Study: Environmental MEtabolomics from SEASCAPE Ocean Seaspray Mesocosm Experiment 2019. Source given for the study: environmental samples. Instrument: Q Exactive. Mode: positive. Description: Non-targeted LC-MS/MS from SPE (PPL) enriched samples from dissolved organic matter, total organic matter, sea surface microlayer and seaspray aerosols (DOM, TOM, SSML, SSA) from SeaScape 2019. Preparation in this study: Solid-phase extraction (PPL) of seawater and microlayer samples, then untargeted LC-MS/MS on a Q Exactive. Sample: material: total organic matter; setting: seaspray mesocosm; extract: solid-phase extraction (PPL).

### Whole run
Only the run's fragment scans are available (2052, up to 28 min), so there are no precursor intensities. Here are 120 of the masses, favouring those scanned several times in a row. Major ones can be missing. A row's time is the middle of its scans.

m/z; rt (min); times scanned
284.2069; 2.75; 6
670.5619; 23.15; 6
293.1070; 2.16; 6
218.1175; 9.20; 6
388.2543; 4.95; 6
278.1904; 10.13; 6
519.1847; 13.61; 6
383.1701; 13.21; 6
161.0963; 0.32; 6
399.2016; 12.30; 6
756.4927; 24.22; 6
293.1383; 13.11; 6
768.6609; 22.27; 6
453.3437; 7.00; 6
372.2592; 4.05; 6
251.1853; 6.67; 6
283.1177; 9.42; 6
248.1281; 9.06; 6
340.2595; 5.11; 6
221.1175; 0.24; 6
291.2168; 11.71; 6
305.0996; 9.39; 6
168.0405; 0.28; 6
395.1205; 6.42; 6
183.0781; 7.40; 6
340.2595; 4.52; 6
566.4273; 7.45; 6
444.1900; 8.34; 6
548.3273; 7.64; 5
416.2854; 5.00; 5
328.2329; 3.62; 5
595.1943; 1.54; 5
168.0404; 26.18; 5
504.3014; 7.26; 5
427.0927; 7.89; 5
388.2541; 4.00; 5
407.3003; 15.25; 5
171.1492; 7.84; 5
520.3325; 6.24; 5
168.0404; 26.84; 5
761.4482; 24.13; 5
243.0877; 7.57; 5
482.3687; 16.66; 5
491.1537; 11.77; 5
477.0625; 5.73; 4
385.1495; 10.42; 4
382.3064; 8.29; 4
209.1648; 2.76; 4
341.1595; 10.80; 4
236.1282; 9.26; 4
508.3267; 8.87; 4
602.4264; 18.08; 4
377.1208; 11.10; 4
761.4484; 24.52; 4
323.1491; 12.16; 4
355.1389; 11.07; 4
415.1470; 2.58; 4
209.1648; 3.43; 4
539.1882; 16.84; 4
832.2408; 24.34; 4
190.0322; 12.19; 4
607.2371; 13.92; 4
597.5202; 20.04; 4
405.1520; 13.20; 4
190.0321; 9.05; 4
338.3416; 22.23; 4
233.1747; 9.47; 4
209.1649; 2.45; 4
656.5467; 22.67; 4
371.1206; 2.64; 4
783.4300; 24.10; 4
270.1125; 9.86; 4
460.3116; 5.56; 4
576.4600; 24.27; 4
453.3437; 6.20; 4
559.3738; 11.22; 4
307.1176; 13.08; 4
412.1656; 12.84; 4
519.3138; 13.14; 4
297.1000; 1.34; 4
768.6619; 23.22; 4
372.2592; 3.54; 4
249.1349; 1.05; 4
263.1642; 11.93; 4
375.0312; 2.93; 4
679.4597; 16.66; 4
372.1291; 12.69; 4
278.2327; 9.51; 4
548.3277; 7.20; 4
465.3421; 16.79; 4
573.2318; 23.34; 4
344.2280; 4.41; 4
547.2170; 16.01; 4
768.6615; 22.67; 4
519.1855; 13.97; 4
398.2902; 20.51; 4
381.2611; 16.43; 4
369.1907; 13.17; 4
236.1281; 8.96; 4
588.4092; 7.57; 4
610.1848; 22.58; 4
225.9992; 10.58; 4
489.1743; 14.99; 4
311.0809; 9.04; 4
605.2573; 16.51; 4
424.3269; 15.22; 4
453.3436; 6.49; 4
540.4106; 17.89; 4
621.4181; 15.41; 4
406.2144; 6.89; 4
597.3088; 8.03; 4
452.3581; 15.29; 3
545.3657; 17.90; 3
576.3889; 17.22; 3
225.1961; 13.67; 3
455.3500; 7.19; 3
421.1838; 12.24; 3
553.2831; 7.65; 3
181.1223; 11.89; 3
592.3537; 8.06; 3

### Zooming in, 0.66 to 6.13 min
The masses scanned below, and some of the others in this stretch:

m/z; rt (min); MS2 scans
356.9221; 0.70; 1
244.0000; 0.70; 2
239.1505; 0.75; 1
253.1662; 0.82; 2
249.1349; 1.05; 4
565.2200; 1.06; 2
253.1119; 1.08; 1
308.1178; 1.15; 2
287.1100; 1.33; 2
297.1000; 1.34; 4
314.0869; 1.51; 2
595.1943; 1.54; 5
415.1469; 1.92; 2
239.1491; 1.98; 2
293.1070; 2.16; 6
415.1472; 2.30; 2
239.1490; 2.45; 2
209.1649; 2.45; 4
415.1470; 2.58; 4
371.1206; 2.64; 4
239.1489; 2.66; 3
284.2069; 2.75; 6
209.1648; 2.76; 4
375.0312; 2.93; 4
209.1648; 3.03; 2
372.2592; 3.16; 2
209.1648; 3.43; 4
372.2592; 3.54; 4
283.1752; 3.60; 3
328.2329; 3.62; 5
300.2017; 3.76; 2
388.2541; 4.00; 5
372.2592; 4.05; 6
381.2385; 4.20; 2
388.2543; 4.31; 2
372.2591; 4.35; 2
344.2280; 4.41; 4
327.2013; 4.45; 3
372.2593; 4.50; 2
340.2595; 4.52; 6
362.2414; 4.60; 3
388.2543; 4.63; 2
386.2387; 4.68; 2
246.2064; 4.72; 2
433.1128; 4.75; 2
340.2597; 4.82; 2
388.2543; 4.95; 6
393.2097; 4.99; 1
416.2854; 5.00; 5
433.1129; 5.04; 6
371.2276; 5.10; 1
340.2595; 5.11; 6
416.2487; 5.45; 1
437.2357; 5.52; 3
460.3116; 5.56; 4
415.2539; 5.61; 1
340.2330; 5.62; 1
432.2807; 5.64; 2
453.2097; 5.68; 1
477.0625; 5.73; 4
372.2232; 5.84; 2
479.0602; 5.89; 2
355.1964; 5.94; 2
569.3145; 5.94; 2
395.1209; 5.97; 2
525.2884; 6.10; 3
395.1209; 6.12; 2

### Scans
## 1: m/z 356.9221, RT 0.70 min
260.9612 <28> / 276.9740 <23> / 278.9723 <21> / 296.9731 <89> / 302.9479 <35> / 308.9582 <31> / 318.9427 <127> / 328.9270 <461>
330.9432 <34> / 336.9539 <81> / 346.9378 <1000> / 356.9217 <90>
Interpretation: Reads as inorganic or metal-containing ion. (p = 0.80)

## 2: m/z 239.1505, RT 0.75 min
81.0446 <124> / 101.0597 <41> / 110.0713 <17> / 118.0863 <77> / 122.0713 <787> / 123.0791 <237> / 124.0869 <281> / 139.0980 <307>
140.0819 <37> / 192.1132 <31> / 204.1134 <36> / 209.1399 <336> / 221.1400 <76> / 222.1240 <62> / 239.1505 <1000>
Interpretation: The ion is C11H19N4O2+. (p = 0.99).
Assigned peaks:
- 81.0446: C4H5N2+ (loss of C7H14N2O2)
- 101.0597: C5H9O2+ (loss of C6H10N4)
- 118.0863: C5H12NO2+ (loss of C6H7N3)
- 122.0713: C6H8N3+ (loss of C5H11NO2)
- 123.0791: C6H9N3+•
- 124.0869: C6H10N3+ (loss of C5H9NO2)
- 139.0980: C6H11N4+ (loss of C5H8O2)
- 140.0819: C6H10N3O+ (loss of C5H9NO)
- 204.1134: C11H14N3O+ (loss of H2O + NH3)
- 209.1399: C10H17N4O+ (loss of CH2O)
- 222.1240: C11H16N3O2+ (loss of NH3)
- 239.1505: C11H19N4O2+ precursor

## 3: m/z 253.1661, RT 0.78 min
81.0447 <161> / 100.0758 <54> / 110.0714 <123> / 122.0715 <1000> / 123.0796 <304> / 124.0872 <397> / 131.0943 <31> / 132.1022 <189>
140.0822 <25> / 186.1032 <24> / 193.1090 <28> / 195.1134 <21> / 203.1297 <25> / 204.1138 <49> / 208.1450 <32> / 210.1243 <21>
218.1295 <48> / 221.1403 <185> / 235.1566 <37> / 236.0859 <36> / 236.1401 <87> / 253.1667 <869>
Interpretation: The ion is C12H21N4O2+. (p = 0.99).
Assigned peaks:
- 81.0447: C4H5N2+ (loss of C8H16N2O2)
- 100.0758: C5H10NO+ (loss of C7H11N3O)
- 110.0714: C5H8N3+ (loss of C7H13NO2)
- 122.0715: C6H8N3+ (loss of C6H13NO2)
- 123.0796: C8H11O+ (loss of C4H10N4O)
- 124.0872: C6H10N3+ (loss of C6H11NO2)
- 132.1022: C6H14NO2+ (loss of C6H7N3)
- 204.1138: C11H14N3O+
- 218.1295: C12H16N3O+ (loss of H2O + NH3)
- 236.1401: C12H18N3O2+ (loss of NH3)
- 253.1667: C12H21N4O2+ precursor

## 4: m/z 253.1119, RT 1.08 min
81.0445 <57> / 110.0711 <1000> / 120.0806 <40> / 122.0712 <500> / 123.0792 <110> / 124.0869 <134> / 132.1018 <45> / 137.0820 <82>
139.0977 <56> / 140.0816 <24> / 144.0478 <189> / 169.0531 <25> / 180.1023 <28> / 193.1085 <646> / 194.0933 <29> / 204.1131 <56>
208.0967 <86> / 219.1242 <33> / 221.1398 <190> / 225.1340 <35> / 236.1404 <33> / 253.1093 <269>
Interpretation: Best formula C11H16N4OS as [M+H]+; not identified further.
Assigned peaks:
- 81.0445: C4H5N2+ (loss of C7H12N2OS)
- 110.0711: C5H8N3+ (loss of C6H9NOS)
- 122.0712: C6H8N3+ (loss of C5H9NOS)
- 123.0792: C6H9N3+•
- 124.0869: C6H10N3+ (loss of C5H7NOS)
- 137.0820: C6H9N4+ (loss of C5H8OS)
- 139.0977: C6H11N4+ (loss of C5H6OS)
- 144.0478: C6H10NOS+ (loss of C5H7N3)
- 193.1085: C9H13N4O+ (loss of C2H4S)
- 204.1131: C11H14N3O+ (loss of H3NS)
- 253.1093: C11H17N4OS+ precursor

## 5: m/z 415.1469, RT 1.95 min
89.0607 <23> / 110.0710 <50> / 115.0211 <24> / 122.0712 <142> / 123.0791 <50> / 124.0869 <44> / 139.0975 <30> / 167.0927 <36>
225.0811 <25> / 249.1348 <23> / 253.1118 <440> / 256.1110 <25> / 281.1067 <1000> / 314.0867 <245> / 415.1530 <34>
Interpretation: Low-mass fragments fit 122.0712 C6H8N3+. Ranked ion formulas (unconfirmed): C17H27N4O4S2+ 0.21. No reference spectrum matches.

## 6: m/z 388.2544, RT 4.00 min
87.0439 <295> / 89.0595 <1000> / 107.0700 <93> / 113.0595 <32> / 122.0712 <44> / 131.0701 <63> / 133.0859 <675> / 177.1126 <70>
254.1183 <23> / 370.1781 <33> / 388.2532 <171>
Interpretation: Likely Octaethylene glycol, OCCOCCOCCOCCOCCOCCOCCOCCO (C16H34O9, [M+NH4]+). (p = 0.90).
Assigned peaks:
- 87.0439: C4H7O2+
- 89.0595: C4H9O2+ (*CCOCCO)
- 107.0700: C4H11O3+ (*OCCOCCO)
- 131.0701: C6H11O3+
- 133.0859: C6H13O3+ (*CCOCCOCCO)
- 177.1126: C8H17O4+ (*CCOCCOCCOCCO)
- 388.2532: C16H38NO9+ precursor
Structure candidates for C16H34O9 [M+NH4]+, most likely first:
- Octaethylene glycol, OCCOCCOCCOCCOCCOCCOCCOCCO: 0.90
- not listed: 0.10

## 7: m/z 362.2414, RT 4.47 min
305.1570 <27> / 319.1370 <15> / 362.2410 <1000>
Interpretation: The ion is C18H33N3NaO3+. Another ion of the same compound would help confirm this.

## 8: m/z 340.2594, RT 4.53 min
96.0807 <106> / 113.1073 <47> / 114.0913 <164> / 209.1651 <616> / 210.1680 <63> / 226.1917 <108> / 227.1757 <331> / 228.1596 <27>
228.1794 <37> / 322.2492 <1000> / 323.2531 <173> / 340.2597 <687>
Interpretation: Likely O=C1CCCCCNC(=O)CCCCCNC(=O)CCCCCN1 (C18H33N3O3, [M+H]+). (p = 0.75).
Assigned peaks:
- 96.0807: C6H10N+
- 113.1073: C6H13N2+
- 114.0913: C6H12NO+
- 209.1651: C12H21N2O+ (loss of C6H13NO2)
- 226.1917: C12H24N3O+ (loss of C6H10O2)
- 227.1757: C12H23N2O2+ (loss of C6H11NO)
- 322.2492: C18H32N3O2+ (loss of H2O)
- 340.2597: C18H34N3O3+ precursor
Structure candidates for C18H33N3O3 [M+H]+, most likely first:
- O=C1CCCCCNC(=O)CCCCCNC(=O)CCCCCN1: 0.75
- not listed: 0.25

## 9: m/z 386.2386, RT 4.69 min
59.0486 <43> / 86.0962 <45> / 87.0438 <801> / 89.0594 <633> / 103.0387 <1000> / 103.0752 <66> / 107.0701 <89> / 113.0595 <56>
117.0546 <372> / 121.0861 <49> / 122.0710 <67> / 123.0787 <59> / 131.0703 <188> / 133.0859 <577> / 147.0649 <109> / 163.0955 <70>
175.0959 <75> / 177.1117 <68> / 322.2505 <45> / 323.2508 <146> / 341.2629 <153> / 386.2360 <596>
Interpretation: Ranked ion formulas (unconfirmed): C16H36NO9+ 0.50. Under C16H36NO9+: fragment formulas: 177.1117 C8H17O4+, 175.0959 C8H15O4+, 163.0955 C7H15O4+, 147.0649 C6H11O4+, 133.0859 C6H13O3+, 131.0703 C6H11O3+, 121.0861 C5H13O3+, 117.0546 C5H9O3+, 113.0595 C6H9O2+, 107.0701 C4H11O3+, 103.0752 C5H11O2+, 103.0387 C4H7O3+, 89.0594 C4H9O2+, 87.0438 C4H7O2+, 59.0486 C3H7O+. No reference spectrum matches.

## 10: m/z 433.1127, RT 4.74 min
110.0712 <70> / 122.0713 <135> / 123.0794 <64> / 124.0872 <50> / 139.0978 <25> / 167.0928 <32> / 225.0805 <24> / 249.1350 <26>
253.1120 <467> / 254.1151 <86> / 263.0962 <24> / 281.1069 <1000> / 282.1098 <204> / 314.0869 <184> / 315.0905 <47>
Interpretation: Low-mass fragments fit 124.0872 C6H10N3+, 122.0713 C6H8N3+, 110.0712 C5H8N3+. No formula scored well. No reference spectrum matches.

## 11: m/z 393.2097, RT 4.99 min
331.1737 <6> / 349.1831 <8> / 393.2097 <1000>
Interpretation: [M+Na]+ of C16H34O9; probably Octaethylene glycol, OCCOCCOCCOCCOCCOCCOCCOCCO or a near isomer. (p = 0.72). Class: Organooxygen compounds.
Assigned peaks:
- 349.1831: C14H30NaO8+ (loss of C2H4O)
- 393.2097: C16H34NaO9+ precursor
Structure candidates for C16H34O9 [M+Na]+, most likely first:
- Octaethylene glycol, OCCOCCOCCOCCOCCOCCOCCOCCO: 0.48
- not listed: 0.52

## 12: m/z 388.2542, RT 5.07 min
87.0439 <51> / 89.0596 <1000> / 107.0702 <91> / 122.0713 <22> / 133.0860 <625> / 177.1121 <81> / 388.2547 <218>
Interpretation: Elutes with scan 11, and together they fit one molecule, C16H34O9, as [M+Na]+ there and [M+NH4]+ here. C16H34O9, seen as [M+NH4]+; assigned to Octaethylene glycol, OCCOCCOCCOCCOCCOCCOCCOCCO. (p = 0.91). Class: Organooxygen compounds.
Assigned peaks:
- 87.0439: C4H7O2+
- 89.0596: C4H9O2+ (*CCOCCO)
- 107.0702: C4H11O3+ (*OCCOCCO)
- 133.0860: C6H13O3+ (*CCOCCOCCO)
- 177.1121: C8H17O4+ (*CCOCCOCCOCCO)
- 388.2547: C16H38NO9+ precursor
Structure candidates for C16H34O9 [M+NH4]+, most likely first:
- Octaethylene glycol, OCCOCCOCCOCCOCCOCCOCCOCCO: 0.91
- not listed: 0.09

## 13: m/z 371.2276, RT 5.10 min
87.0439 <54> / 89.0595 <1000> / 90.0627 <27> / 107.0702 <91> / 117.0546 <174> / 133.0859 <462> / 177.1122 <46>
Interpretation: Likely Octaethylene glycol, OCCOCCOCCOCCOCCOCCOCCOCCO (C16H34O9, [M+H]+). (p = 0.76).
Assigned peaks:
- 87.0439: C4H7O2+
- 89.0595: C4H9O2+ (*CCOCCO)
- 107.0702: C4H11O3+ (*OCCOCCO)
- 117.0546: C5H9O3+
- 133.0859: C6H13O3+ (*CCOCCOCCO)
- 177.1122: C8H17O4+ (*CCOCCOCCOCCO)
Structure candidates for C16H34O9 [M+H]+, most likely first:
- Octaethylene glycol, OCCOCCOCCOCCOCCOCCOCCOCCO: 0.76
- not listed: 0.24

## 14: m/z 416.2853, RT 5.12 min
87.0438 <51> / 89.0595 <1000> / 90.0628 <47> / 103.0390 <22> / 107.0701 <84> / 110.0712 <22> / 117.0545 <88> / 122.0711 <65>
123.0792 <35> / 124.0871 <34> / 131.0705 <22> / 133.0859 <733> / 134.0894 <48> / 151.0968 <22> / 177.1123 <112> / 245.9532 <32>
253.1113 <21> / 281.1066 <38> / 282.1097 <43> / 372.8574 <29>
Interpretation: C18H42NO9+; most likely C18H38O9 as [M+NH4]+. No structure assigned. (p = 0.95).
Assigned peaks:
- 87.0438: C4H7O2+
- 89.0595: C4H9O2+
- 107.0701: C4H11O3+
- 117.0545: C5H9O3+
- 133.0859: C6H13O3+
- 177.1123: C8H17O4+
Structure candidates for C18H38O9 [M+NH4]+, most likely first:
- 3,6,9,12,15,18,21,24-octaoxahexacosan-1-ol, CCOCCOCCOCCOCCOCCOCCOCCOCCO: 0.22
- OCCOCCOCCOCCCCOCCOCCOCCOCCO: 0.11
- not listed: 0.67

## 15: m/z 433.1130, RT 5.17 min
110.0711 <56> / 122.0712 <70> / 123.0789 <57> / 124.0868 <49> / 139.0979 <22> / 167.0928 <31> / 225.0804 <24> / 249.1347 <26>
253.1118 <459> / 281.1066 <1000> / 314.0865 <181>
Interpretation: Low-mass fragments fit 122.0712 C6H8N3+, 110.0711 C5H8N3+. Ranked ion formulas (unconfirmed): C14H21N6O8S+ 0.10. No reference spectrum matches.

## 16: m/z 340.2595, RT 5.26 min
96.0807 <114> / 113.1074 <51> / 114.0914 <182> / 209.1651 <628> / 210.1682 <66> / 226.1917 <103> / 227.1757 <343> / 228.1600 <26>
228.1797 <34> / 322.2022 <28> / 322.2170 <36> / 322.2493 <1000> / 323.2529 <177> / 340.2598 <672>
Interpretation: Likely O=C1CCCCCNC(=O)CCCCCNC(=O)CCCCCN1 (C18H33N3O3, [M+H]+). (p = 0.75).
Assigned peaks:
- 96.0807: C6H10N+
- 113.1074: C6H13N2+
- 114.0914: C6H12NO+
- 209.1651: C12H21N2O+ (loss of C6H13NO2)
- 226.1917: C12H24N3O+ (loss of C6H10O2)
- 227.1757: C12H23N2O2+ (loss of C6H11NO)
- 322.2493: C18H32N3O2+ (loss of H2O)
- 340.2598: C18H34N3O3+ precursor
Structure candidates for C18H33N3O3 [M+H]+, most likely first:
- O=C1CCCCCNC(=O)CCCCCNC(=O)CCCCCN1: 0.75
- not listed: 0.25

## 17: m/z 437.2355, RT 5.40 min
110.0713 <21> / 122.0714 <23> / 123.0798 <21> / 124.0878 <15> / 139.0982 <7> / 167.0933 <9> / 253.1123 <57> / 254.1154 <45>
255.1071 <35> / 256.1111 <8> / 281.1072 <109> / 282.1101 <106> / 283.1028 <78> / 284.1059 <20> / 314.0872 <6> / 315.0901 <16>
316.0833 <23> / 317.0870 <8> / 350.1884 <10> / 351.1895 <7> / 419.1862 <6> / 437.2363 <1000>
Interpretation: Tentative composition C18H38NaO10+. A better scan would help confirm this.

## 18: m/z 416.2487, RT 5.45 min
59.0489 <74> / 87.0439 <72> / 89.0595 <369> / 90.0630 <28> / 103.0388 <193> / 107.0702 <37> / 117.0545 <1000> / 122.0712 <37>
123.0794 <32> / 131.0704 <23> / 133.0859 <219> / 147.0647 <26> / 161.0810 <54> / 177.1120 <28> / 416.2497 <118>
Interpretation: Likely COC(=O)COCCOCCOCCOCCOCCOCCOCCO (C17H34O10, [M+NH4]+). (p = 0.70).
Assigned peaks:
- 59.0489: C3H7O+
- 87.0439: C4H7O2+
- 89.0595: C4H9O2+ (*CCOCCO)
- 103.0388: C4H7O3+
- 117.0545: C5H9O3+
- 133.0859: C6H13O3+ (*CCOCCOCCO)
- 161.0810: C7H13O4+
- 416.2497: C17H38NO10+ precursor
Structure candidates for C17H34O10 [M+NH4]+, most likely first:
- COC(=O)COCCOCCOCCOCCOCCOCCOCCO: 0.70
- O=C(O)CCOCCOCCOCCOCCOCCOCCOCCO: 0.04
- not listed: 0.26

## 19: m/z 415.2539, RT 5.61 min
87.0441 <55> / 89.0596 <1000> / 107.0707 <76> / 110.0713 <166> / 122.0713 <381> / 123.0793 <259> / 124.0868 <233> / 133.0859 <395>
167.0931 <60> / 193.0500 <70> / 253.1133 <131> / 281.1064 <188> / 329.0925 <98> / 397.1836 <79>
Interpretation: Likely Nonaethylene glycol, OCCOCCOCCOCCOCCOCCOCCOCCOCCO (C18H38O10, [M+H]+). (p = 0.81).
Assigned peaks:
- 87.0441: C4H7O2+
- 89.0596: C4H9O2+ (*CCOCCO)
- 107.0707: C4H11O3+ (*OCCOCCO)
- 133.0859: C6H13O3+ (*CCOCCOCCO)
- 193.0500: C10H9O4+
Structure candidates for C18H38O10 [M+H]+, most likely first:
- Nonaethylene glycol, OCCOCCOCCOCCOCCOCCOCCOCCOCCO: 0.81
- not listed: 0.19

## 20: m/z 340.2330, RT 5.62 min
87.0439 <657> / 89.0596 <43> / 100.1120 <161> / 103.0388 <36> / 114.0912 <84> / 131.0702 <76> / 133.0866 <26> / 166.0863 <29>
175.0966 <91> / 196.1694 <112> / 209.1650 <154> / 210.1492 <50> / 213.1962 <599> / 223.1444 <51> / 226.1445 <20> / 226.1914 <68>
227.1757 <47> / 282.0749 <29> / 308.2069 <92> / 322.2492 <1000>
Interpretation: Tentative composition C15H34NO7+. Another ion of the same compound would help confirm this.

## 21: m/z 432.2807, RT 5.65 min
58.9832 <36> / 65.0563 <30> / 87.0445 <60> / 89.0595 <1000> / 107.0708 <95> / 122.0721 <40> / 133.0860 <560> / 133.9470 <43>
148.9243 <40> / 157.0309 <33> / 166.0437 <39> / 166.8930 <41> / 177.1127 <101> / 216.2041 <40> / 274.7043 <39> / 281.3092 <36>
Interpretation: Likely Nonaethylene glycol, OCCOCCOCCOCCOCCOCCOCCOCCOCCO (C18H38O10, [M+NH4]+). (p = 0.84).
Assigned peaks:
- 87.0445: C4H7O2+
- 89.0595: C4H9O2+ (*CCOCCO)
- 107.0708: C4H11O3+ (*OCCOCCO)
- 133.0860: C6H13O3+ (*CCOCCOCCO)
- 177.1127: C8H17O4+ (*CCOCCOCCOCCO)
Structure candidates for C18H38O10 [M+NH4]+, most likely first:
- Nonaethylene glycol, OCCOCCOCCOCCOCCOCCOCCOCCOCCO: 0.84
- not listed: 0.16

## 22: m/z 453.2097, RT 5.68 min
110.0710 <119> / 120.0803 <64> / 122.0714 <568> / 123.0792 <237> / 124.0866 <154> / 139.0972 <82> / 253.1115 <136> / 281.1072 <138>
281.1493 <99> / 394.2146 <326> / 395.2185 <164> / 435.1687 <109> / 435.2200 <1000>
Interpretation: Comes out with scan 19, and the two masses fit one molecule, C18H38O10, as [M+H]+ there and [M+K]+ here. Without that clue: Low-mass fragments fit 124.0866 C6H10N3+, 122.0714 C6H8N3+, 110.0710 C5H8N3+. No formula scored well. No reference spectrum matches.

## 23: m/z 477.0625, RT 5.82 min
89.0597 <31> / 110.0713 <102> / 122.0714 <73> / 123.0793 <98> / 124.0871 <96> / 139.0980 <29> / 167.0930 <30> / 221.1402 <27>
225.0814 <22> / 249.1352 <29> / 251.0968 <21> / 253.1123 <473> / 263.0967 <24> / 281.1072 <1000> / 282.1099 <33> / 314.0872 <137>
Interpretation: Low-mass fragments fit 124.0871 C6H10N3+, 122.0714 C6H8N3+, 110.0713 C5H8N3+. No formula scored well. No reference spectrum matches.

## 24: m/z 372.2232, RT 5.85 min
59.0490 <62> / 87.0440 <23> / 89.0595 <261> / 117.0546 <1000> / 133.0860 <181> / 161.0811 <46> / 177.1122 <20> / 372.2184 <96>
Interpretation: Likely COC(=O)COCCOCCOCCOCCOCCOCCO (C15H30O9, [M+NH4]+). (p = 0.73).
Assigned peaks:
- 59.0490: C3H7O+
- 89.0595: C4H9O2+ (*CCOCCO)
- 117.0546: C5H9O3+
- 133.0860: C6H13O3+ (*CCOCCOCCO)
- 161.0811: C7H13O4+
- 372.2184: C15H34NO9+ precursor
Structure candidates for C15H30O9 [M+NH4]+, most likely first:
- COC(=O)COCCOCCOCCOCCOCCOCCO: 0.73
- O=C(O)CCOCCOCCOCCOCCOCCOCCO: 0.05
- not listed: 0.22

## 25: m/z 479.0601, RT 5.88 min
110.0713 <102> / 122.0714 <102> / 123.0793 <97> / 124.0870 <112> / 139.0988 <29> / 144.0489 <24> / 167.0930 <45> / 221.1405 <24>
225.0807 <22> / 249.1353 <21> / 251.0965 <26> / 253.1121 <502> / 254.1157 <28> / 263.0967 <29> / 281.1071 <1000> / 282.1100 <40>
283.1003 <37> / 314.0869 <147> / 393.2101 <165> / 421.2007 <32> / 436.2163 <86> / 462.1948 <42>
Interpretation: Low-mass fragments fit 124.0870 C6H10N3+, 122.0714 C6H8N3+, 110.0713 C5H8N3+. No formula scored well. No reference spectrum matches.

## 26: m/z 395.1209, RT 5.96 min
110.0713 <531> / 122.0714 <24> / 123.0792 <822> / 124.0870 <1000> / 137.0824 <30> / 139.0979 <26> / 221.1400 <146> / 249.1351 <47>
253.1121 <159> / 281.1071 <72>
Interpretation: Low-mass fragments fit 124.0870 C6H10N3+, 110.0713 C5H8N3+. Ranked ion formulas (unconfirmed): C17H23N4O3S2+ 0.25. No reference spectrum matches.

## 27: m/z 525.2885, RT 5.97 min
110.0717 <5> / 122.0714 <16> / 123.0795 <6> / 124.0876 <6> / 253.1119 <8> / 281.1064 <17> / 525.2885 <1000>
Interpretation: The ion is C22H46NaO12+. Another ion of the same compound would help confirm this.

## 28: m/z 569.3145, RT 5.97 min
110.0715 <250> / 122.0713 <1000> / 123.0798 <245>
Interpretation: The ion is C24H50NaO13+. Another ion of the same compound would help confirm this.

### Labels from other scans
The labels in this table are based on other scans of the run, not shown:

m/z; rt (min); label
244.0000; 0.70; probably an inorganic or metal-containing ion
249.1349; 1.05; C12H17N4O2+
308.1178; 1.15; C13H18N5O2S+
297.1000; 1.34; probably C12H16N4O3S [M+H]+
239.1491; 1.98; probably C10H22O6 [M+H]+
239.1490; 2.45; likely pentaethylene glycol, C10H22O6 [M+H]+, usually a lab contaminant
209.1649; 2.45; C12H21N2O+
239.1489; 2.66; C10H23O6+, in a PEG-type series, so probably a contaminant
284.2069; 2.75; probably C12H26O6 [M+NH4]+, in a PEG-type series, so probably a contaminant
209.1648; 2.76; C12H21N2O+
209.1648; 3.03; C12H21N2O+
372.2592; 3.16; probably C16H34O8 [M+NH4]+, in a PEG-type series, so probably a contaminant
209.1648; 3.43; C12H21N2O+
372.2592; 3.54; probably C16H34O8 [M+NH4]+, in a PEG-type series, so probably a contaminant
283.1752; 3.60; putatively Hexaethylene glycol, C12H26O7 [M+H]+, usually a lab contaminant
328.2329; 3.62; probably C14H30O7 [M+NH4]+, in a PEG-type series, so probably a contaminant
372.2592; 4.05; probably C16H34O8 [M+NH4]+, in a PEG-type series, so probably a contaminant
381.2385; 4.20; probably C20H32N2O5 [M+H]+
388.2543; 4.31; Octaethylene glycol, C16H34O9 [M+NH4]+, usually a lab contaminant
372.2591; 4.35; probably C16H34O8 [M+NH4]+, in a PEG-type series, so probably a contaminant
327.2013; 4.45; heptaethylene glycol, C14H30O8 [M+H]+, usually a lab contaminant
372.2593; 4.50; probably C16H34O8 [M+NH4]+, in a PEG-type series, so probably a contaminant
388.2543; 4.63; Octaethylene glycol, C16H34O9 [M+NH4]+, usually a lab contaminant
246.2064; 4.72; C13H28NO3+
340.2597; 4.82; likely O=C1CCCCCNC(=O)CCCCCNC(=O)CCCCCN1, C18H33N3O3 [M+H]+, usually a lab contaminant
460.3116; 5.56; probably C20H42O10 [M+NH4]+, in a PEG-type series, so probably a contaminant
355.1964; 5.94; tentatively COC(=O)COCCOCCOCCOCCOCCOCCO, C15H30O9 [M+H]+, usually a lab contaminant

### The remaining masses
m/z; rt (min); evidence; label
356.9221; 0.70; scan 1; probably an inorganic or metal-containing ion
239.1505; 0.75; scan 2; C11H19N4O2+
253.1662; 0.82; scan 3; C12H21N4O2+
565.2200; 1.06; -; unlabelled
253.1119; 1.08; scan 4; probably C11H16N4OS [M+H]+
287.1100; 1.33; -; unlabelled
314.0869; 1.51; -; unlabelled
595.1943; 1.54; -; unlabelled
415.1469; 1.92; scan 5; unlabelled
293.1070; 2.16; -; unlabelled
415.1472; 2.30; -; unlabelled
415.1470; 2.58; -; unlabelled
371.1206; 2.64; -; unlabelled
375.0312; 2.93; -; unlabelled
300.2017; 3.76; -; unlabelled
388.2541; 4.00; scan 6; likely Octaethylene glycol, C16H34O9 [M+NH4]+, usually a lab contaminant
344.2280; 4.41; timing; probably [M+NH4]+ of the molecule that gives 327.2013 (heptaethylene glycol), usually a lab contaminant
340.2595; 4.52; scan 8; likely O=C1CCCCCNC(=O)CCCCCNC(=O)CCCCCN1, C18H33N3O3 [M+H]+, usually a lab contaminant
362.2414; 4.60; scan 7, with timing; probably [M+Na]+ of the molecule that gives 340.2595 (likely O=C1CCCCCNC(=O)CCCCCNC(=O)CCCCCN1), usually a lab contaminant
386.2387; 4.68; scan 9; unlabelled
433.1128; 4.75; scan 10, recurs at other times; unlabelled (perhaps background, or a peak's tail)
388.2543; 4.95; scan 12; Octaethylene glycol, C16H34O9 [M+NH4]+, usually a lab contaminant
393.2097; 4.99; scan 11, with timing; probably [M+Na]+ of the molecule that gives 388.2543 (Octaethylene glycol), usually a lab contaminant
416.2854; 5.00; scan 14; probably C18H38O9 [M+NH4]+, in a PEG-type series, so probably a contaminant
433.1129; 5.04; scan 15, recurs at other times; unlabelled (perhaps background, or a peak's tail)
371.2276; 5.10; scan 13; likely Octaethylene glycol, C16H34O9 [M+H]+, usually a lab contaminant
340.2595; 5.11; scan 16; likely O=C1CCCCCNC(=O)CCCCCNC(=O)CCCCCN1, C18H33N3O3 [M+H]+, usually a lab contaminant
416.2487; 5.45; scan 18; likely COC(=O)COCCOCCOCCOCCOCCOCCOCCO, C17H34O10 [M+NH4]+, usually a lab contaminant
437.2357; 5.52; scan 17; tentatively C18H38NaO10+
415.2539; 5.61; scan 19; likely Nonaethylene glycol, C18H38O10 [M+H]+, usually a lab contaminant
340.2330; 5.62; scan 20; tentatively C15H34NO7+
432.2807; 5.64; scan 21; likely Nonaethylene glycol, C18H38O10 [M+NH4]+, usually a lab contaminant
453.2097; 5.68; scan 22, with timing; probably [M+K]+ of the molecule that gives 415.2539 (likely Nonaethylene glycol), usually a lab contaminant
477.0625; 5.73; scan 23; unlabelled
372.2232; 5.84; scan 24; likely COC(=O)COCCOCCOCCOCCOCCOCCO, C15H30O9 [M+NH4]+, usually a lab contaminant
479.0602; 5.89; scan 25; unlabelled
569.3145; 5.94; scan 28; probably C24H50NaO13+, in a PEG-type series, so probably a contaminant
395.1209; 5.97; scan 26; unlabelled
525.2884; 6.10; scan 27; probably C22H46NaO12+, in a PEG-type series, so probably a contaminant
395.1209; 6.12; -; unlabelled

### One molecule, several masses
- At 4.45 min, 2 masses probably come from one molecule, heptaethylene glycol (C14H30O8), usually a lab contaminant: 327.2013 [M+H]+ and 344.2280 [M+NH4]+.
- At 4.52 min, 2 masses probably come from one molecule, likely O=C1CCCCCNC(=O)CCCCCNC(=O)CCCCCN1 (C18H33N3O3), usually a lab contaminant: 340.2595 [M+H]+ and 362.2414 [M+Na]+.
- At 4.95 min, 2 masses probably come from one molecule, Octaethylene glycol (C16H34O9), usually a lab contaminant: 388.2543 [M+NH4]+ and 393.2097 [M+Na]+.
- At 5.61 min, 2 masses probably come from one molecule, likely Nonaethylene glycol (C18H38O10), usually a lab contaminant: 415.2539 [M+H]+ and 453.2097 [M+K]+.